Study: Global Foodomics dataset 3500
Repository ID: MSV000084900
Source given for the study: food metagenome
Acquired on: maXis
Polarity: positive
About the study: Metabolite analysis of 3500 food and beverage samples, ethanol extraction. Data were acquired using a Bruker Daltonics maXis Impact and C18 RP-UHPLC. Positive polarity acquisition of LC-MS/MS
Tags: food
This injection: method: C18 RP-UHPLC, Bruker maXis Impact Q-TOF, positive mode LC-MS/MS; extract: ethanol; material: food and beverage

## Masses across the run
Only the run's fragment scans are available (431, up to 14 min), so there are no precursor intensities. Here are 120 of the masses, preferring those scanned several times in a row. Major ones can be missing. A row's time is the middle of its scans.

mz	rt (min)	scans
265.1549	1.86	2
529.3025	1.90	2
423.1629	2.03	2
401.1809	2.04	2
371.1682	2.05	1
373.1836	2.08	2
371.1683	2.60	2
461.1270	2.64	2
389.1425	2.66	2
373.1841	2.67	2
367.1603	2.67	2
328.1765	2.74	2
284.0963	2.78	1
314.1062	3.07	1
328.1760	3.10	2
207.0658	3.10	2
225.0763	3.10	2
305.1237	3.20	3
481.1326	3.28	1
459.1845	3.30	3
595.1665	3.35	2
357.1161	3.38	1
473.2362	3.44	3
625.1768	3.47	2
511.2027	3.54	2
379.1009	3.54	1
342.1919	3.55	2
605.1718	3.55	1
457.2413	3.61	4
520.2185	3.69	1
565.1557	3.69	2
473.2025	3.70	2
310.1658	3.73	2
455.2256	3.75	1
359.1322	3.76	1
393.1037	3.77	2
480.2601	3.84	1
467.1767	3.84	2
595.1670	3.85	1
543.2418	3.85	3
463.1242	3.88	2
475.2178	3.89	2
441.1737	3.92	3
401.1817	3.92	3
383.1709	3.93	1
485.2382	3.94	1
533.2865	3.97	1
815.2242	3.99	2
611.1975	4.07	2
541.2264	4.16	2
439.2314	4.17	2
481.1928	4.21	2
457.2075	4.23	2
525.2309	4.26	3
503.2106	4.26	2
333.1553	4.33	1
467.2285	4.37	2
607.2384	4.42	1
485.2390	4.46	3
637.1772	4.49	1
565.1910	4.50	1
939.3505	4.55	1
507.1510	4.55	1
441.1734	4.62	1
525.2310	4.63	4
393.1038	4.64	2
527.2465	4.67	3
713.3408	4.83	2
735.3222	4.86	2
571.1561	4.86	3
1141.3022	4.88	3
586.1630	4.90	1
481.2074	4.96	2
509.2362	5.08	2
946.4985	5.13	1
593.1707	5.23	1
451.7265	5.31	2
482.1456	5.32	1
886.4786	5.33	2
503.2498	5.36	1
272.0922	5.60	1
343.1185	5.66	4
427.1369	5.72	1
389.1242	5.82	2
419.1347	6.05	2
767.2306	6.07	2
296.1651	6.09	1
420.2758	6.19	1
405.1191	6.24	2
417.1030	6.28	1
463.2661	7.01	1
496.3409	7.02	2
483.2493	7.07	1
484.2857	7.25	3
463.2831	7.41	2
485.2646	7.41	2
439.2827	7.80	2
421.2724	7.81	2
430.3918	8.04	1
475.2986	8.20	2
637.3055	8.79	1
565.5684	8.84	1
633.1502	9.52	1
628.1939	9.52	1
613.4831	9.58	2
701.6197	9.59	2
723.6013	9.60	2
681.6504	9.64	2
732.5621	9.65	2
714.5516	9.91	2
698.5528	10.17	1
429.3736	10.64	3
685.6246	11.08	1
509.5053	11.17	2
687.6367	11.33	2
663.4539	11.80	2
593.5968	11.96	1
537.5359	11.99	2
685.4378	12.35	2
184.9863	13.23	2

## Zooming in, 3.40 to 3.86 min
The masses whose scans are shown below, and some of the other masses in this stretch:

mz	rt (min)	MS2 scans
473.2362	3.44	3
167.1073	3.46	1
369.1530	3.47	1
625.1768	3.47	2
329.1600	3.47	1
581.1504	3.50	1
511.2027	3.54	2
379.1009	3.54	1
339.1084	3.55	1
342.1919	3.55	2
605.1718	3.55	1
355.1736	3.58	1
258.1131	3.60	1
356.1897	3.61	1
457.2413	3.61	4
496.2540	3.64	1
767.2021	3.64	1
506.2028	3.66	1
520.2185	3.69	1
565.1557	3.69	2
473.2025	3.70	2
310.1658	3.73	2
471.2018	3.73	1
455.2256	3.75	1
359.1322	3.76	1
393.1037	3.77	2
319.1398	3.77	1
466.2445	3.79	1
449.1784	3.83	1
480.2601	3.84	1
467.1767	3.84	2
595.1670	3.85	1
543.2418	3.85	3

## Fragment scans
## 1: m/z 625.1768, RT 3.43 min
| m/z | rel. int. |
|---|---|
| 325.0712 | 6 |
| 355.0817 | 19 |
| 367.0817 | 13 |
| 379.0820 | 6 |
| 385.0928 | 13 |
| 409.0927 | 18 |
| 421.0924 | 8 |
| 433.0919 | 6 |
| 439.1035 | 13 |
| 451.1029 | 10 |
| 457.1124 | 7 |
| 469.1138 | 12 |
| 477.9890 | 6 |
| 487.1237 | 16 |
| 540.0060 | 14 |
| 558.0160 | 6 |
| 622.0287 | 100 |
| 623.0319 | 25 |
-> Assigned ions: 487.1237 C24H23O11+, 367.0817 C20H15O7+, 355.0817 C19H15O7+. The ion is C28H33O16+. Much of the strong signal is not assigned to this ion.

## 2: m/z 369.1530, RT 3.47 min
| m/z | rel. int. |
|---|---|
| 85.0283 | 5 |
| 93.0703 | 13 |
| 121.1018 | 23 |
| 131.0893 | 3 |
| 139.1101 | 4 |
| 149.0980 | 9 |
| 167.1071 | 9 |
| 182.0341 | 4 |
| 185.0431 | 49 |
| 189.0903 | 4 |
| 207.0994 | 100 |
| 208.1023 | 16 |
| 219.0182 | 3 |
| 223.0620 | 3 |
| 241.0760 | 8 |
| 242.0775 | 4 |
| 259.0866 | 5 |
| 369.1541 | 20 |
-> Tentative: [(2S,3R,4S,5S,6R)-3,4,5-trihydroxy-6-(hydroxymethyl)oxan-2-yl] (2E,6E)-8-hydroxy-2,6-dimethylocta-2,6-dienoate (C16H26O8, [M+Na]+), CC(=CCO)CCC=C(C)C(=O)OC1OC(CO)C(O)C(O)C1O, or a close isomer.

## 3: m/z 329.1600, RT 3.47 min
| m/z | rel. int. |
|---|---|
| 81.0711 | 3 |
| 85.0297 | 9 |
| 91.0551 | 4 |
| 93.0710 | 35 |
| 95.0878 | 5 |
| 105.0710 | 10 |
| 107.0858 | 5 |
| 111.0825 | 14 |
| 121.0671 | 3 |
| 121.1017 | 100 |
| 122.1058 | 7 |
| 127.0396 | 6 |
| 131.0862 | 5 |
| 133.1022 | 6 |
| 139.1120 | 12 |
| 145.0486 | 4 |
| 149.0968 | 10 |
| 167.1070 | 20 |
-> Elutes with scan 2, and together they fit one molecule, C16H26O8, as [M+Na]+ there and [M+H-H2O]+ here. That would make the ion C16H25O7+.

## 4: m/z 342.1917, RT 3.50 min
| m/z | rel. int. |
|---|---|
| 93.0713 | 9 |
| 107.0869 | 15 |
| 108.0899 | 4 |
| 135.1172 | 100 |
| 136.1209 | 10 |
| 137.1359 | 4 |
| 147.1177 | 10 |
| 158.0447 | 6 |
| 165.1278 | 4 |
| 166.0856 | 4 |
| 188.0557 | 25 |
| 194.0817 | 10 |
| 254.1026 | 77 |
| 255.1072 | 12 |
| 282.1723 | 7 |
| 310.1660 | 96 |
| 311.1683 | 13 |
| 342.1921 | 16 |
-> Fragment formulas: 310.1660 C16H24NO5+, 254.1026 C12H16NO5+, 188.0557 C7H10NO5+, 135.1172 C10H15+. Tentative composition C17H28NO6+. Confidence 0.78.

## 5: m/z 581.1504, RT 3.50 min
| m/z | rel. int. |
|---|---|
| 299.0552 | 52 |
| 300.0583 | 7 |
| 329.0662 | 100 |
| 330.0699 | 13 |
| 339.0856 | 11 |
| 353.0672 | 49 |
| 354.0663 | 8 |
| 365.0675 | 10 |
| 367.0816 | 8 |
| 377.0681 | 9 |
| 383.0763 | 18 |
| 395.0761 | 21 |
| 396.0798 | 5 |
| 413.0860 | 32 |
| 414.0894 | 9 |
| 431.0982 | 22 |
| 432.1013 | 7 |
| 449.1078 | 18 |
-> The ion is C26H29O15+. Confidence 1.00.

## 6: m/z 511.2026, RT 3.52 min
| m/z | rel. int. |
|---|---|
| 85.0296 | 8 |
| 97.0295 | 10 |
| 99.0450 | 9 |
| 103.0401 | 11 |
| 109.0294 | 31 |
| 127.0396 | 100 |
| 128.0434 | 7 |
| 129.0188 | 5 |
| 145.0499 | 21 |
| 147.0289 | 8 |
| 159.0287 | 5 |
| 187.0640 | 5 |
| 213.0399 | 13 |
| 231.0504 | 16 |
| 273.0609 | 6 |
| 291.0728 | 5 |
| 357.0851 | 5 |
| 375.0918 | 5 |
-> Fragment formulas: 231.0504 C9H11O7+, 213.0399 C9H9O6+, 145.0499 C6H9O4+, 127.0396 C6H7O3+, 109.0294 C6H5O2+, 103.0401 C4H7O3+. Ion C21H35O14+, likely [M+H]+ of C21H34O14; structure open. Confidence 0.96.

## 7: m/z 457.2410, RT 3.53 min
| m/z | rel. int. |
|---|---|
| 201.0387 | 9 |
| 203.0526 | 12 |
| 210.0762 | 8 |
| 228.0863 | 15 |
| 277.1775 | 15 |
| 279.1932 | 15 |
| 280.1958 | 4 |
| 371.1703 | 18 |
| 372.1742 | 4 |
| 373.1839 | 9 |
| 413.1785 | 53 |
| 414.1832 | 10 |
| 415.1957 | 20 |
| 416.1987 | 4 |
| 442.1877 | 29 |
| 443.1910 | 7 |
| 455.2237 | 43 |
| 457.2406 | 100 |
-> Mass differences fit C3H6 to 415.1957, C6H12O6 to 277.1775.

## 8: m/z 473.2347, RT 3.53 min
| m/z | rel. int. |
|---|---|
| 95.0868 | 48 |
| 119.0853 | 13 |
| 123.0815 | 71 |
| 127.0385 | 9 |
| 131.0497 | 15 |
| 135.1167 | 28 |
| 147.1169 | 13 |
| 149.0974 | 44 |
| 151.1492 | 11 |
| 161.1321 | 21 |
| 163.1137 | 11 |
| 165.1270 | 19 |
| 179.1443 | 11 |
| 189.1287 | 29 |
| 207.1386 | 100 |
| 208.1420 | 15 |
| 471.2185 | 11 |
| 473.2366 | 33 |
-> Low-mass fragments fit 151.1492 C11H19+, 147.1169 C11H15+, 135.1167 C10H15+, 123.0815 C8H11O+, 119.0853 C9H11+.

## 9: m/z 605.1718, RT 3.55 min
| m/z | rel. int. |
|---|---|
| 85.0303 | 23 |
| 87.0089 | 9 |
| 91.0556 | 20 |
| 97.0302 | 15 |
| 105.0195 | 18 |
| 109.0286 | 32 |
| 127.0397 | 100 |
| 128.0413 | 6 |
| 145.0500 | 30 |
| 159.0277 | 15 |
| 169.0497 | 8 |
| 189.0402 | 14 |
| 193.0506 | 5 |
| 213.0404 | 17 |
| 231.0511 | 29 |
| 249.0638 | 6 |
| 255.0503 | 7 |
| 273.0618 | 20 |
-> Ion C25H33O17+, likely [M+H]+ of C25H32O17; structure open. Confidence 0.74.

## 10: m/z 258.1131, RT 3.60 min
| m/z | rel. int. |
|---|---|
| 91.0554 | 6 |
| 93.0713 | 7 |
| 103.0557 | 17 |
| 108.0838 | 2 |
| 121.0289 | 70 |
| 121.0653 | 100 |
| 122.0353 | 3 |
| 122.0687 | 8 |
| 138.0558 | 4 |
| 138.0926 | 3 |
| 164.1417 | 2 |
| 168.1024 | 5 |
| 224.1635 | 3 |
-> Assigned product ions: 138.0558 C7H8NO2+, 121.0653 C8H9O+, 121.0289 C7H5O2+, 91.0554 C7H7+. The ion is C15H16NO3+. Confidence 1.00.

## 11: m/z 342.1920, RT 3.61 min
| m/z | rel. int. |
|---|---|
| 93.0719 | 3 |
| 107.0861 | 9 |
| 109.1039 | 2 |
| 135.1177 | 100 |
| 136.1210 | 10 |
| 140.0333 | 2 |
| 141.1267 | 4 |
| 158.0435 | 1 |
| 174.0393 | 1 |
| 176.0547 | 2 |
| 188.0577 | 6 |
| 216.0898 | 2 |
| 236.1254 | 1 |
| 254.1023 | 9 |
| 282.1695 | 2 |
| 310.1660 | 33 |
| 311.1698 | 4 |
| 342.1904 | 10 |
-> Mass differences fit CH4O to 310.1660. Low-mass fragments fit 135.1177 C10H15+, 107.0861 C8H11+.

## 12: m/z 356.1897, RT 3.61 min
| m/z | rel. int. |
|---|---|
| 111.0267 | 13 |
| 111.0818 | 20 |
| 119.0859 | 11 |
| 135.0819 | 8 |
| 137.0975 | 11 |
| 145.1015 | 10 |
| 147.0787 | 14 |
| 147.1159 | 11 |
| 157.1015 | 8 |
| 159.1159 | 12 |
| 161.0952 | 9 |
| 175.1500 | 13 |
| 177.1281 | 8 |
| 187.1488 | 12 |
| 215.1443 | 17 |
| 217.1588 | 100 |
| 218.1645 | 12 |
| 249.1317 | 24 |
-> The ion is C18H30NO4S+. Confidence 0.93.

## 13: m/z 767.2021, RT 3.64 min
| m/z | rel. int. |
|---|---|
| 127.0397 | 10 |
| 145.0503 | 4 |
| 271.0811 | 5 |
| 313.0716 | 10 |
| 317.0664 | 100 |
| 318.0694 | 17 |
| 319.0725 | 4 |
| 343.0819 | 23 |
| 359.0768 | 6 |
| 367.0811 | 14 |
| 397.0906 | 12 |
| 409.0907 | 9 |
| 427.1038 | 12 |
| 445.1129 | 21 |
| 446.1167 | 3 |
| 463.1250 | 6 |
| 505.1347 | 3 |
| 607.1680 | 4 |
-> Peaks explained: 445.1129 C22H21O10+, 427.1038 C22H19O9+, 367.0811 C20H15O7+, 343.0819 C18H15O7+, 317.0664 C16H13O7+, 127.0397 C6H7O3+. Tentative composition C34H39O20+. Confidence 0.67.

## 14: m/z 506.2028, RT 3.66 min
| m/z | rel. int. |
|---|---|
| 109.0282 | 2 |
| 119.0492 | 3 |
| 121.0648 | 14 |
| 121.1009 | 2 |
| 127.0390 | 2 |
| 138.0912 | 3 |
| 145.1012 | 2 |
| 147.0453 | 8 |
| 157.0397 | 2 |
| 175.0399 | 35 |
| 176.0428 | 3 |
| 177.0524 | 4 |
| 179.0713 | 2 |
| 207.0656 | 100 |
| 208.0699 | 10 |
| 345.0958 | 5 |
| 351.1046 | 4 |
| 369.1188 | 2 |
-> The ion is C25H32NO10+. Confidence 0.98.

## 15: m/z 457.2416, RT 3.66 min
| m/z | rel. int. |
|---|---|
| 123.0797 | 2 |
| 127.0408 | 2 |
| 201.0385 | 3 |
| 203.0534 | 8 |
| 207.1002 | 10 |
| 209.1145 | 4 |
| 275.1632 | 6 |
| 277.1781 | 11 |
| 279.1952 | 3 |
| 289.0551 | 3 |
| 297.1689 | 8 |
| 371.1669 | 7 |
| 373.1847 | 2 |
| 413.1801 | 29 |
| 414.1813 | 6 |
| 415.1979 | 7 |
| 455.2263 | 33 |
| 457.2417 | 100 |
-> Ion C21H38NaO9+, likely [M+Na]+ of C21H38O9; structure open. Confidence 0.89.

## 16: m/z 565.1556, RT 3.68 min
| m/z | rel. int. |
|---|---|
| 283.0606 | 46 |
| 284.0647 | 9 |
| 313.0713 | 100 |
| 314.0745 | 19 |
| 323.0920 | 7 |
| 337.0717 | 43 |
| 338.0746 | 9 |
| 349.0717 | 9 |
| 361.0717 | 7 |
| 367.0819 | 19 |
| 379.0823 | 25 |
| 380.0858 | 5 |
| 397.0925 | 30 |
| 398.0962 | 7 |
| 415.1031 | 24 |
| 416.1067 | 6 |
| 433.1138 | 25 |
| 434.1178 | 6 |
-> Assigned ions: 433.1138 C21H21O10+, 415.1031 C21H19O9+, 397.0925 C21H17O8+, 337.0717 C19H13O6+, 313.0713 C17H13O6+, 283.0606 C16H11O5+. Ion C26H29O14+, likely [M+H]+ of C26H28O14; structure open. Confidence 0.94.
Chance of each structure for C26H28O14 [M+H]+:
- O=c1cc(-c2ccc(O)cc2)oc2c(C3OC(CO)C(O)C(O)C3OC3OCC(O)C(O)C3O)c(O)cc(O)c12 (0.34)
- Isovitexin 2''-O-arabinoside, O=c1cc(-c2ccc(O)cc2)oc2cc(O)c(C3OC(CO)C(O)C(O)C3OC3OCC(O)C(O)C3O)c(O)c12 (0.13)
- not listed (0.53)

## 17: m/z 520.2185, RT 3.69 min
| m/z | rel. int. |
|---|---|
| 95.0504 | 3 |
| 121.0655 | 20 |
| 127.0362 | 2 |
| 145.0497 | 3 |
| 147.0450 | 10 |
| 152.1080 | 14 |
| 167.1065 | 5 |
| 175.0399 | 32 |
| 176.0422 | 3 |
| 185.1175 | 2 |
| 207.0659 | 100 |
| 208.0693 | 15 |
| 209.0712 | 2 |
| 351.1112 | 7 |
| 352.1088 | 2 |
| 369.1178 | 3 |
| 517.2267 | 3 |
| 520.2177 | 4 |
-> Ion C26H34NO10+, likely [M+H]+ of C26H33NO10; structure open. Confidence 0.97.
Chance of each structure for C26H33NO10 [M+H]+:
- CNCCc1ccc(OC2OC(COC(=O)C=Cc3cc(OC)c(O)c(OC)c3)C(O)C(O)C2O)cc1 (in silico) (0.21)
- not listed (0.79)

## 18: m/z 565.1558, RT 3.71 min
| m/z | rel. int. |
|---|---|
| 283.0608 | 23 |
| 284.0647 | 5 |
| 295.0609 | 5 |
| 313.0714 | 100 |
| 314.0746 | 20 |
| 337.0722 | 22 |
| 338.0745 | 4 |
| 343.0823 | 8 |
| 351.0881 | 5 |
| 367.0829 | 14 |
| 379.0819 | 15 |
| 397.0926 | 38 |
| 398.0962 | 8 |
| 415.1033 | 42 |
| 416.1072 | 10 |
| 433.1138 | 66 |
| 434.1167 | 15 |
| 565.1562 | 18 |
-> Ion C26H29O14+, likely [M+H]+ of C26H28O14; structure open. Confidence 1.00.
Chance of each structure for C26H28O14 [M+H]+:
- Isovitexin 2''-O-arabinoside, O=c1cc(-c2ccc(O)cc2)oc2cc(O)c(C3OC(CO)C(O)C(O)C3OC3OCC(O)C(O)C3O)c(O)c12 (0.10)
- O=c1cc(-c2ccc(O)cc2)oc2c(C3OC(CO)C(O)C(O)C3OC3OCC(O)C(O)C3O)c(O)cc(O)c12 (0.06)
- O=c1cc(-c2ccc(O)cc2)oc2c(C3OC(CO)C(O)C(O)C3OC3OC(CO)C(O)C3O)c(O)cc(O)c12 (0.04)
- not listed (0.80)

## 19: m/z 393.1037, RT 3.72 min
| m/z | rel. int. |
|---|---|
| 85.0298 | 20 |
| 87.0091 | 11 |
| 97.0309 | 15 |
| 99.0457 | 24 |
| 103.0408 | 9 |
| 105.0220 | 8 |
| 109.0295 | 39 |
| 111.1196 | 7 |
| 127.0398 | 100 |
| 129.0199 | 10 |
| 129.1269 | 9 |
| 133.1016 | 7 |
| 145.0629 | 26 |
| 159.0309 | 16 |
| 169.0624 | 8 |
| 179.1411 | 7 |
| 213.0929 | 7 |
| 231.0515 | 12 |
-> Mass differences fit C6H10O5 to 231.0515. Low-mass fragments fit 133.1016 C10H13+, 127.0398 C6H7O3+.

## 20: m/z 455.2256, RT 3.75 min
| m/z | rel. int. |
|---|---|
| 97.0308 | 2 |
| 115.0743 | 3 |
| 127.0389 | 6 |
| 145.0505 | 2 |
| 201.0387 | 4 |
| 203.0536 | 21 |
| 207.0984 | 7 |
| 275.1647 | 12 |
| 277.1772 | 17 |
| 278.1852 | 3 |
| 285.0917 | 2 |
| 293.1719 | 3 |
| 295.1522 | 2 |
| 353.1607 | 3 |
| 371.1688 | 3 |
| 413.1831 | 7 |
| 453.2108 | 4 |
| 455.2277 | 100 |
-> Ion C21H36NaO9+, likely [M+Na]+ of C21H36O9; structure open. Confidence 0.89.

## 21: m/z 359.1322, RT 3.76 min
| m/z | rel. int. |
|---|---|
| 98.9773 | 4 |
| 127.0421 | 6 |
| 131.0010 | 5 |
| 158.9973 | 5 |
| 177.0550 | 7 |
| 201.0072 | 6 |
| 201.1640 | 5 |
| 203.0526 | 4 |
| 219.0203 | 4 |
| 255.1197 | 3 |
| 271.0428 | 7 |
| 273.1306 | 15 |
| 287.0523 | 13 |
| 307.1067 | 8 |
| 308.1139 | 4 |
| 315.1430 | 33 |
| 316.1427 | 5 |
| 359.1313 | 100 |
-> Fragment formulas: 315.1430 C13H24NaO7+, 271.0428 C9H12NaO8+, 177.0550 C10H9O3+. Tentative composition C14H24NaO9+.

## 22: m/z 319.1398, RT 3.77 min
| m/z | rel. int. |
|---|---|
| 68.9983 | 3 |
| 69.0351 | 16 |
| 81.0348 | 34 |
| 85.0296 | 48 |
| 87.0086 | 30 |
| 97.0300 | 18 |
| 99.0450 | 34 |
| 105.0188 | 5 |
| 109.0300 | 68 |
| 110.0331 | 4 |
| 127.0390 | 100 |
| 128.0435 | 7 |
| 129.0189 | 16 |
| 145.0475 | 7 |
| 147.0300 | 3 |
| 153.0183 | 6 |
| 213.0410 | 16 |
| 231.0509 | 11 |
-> Low-mass fragments fit 129.0189 C5H5O4+, 99.0450 C5H7O2+, 87.0086 C3H3O3+.

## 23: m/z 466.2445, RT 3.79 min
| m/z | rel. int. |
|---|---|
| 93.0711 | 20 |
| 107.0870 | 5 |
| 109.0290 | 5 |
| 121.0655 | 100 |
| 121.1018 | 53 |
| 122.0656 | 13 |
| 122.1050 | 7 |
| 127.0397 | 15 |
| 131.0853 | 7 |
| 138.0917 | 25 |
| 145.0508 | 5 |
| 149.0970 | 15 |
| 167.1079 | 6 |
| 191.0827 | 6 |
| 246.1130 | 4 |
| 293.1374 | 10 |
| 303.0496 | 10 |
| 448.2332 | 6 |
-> Ion C24H36NO8+, likely [M+H]+ of C24H35NO8; structure open. Confidence 0.91.

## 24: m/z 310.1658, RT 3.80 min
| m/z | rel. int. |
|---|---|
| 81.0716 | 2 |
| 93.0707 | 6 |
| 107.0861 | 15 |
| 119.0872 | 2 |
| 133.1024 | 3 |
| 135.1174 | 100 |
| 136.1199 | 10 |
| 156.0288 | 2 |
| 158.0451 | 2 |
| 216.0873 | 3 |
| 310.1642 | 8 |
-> Assigned ions: 135.1174 C10H15+, 107.0861 C8H11+. Tentative composition C16H24NO5+. Confidence 0.53.

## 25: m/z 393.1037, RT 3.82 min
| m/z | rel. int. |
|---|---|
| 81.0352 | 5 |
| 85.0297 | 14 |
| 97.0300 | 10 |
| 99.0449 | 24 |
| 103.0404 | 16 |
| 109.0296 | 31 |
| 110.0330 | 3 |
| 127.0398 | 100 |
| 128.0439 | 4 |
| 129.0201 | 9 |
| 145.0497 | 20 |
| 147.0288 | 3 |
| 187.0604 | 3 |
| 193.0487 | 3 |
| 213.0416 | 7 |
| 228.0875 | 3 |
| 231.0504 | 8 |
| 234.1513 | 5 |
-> Low-mass fragments fit 127.0398 C6H7O3+, 99.0449 C5H7O2+.

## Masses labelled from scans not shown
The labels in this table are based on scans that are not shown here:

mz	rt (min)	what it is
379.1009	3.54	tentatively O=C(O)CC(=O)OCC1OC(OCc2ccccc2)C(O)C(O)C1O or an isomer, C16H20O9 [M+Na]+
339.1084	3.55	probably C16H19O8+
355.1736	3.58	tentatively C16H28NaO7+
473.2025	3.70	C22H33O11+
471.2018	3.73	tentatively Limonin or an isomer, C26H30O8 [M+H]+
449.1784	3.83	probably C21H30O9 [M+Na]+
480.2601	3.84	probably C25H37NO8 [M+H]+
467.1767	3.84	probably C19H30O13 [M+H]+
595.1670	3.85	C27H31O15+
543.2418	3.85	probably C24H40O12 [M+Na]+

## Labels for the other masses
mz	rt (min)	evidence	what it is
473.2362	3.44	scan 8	no label
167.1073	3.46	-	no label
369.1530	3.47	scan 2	tentatively [(2S,3R,4S,5S,6R)-3,4,5-trihydroxy-6-(hydroxymethyl)oxan-2-yl] (2E,6E)-8-hydroxy-2,6-dimethylocta-2,6-dienoate or an isomer, C16H26O8 [M+Na]+
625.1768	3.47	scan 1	probably C28H33O16+ (the spectrum may be mixed)
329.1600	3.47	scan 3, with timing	probably [M+H-H2O]+ of the molecule that gives 369.1530 (C16H26O8)
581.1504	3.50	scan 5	C26H29O15+
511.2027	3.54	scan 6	probably C21H34O14 [M+H]+
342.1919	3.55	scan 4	tentatively C17H28NO6+
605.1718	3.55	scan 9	probably C25H32O17 [M+H]+
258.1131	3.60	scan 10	C15H16NO3+
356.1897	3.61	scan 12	C18H30NO4S+
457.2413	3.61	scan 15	probably C21H38O9 [M+Na]+
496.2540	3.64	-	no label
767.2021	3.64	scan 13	tentatively C34H39O20+
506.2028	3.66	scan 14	C25H32NO10+
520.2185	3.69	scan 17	probably C26H33NO10 [M+H]+
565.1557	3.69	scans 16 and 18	probably C26H28O14 [M+H]+
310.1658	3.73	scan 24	tentatively C16H24NO5+
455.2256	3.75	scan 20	probably C21H36O9 [M+Na]+
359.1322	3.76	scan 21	tentatively C14H24NaO9+
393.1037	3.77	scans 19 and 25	no label
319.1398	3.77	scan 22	no label
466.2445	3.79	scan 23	probably C24H35NO8 [M+H]+

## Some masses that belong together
- At 3.47 min, 2 masses probably come from one molecule, tentatively [(2S,3R,4S,5S,6R)-3,4,5-trihydroxy-6-(hydroxymethyl)oxan-2-yl] (2E,6E)-8-hydroxy-2,6-dimethylocta-2,6-dienoate or an isomer (C16H26O8): 369.1530 [M+Na]+ and 329.1600 [M+H-H2O]+.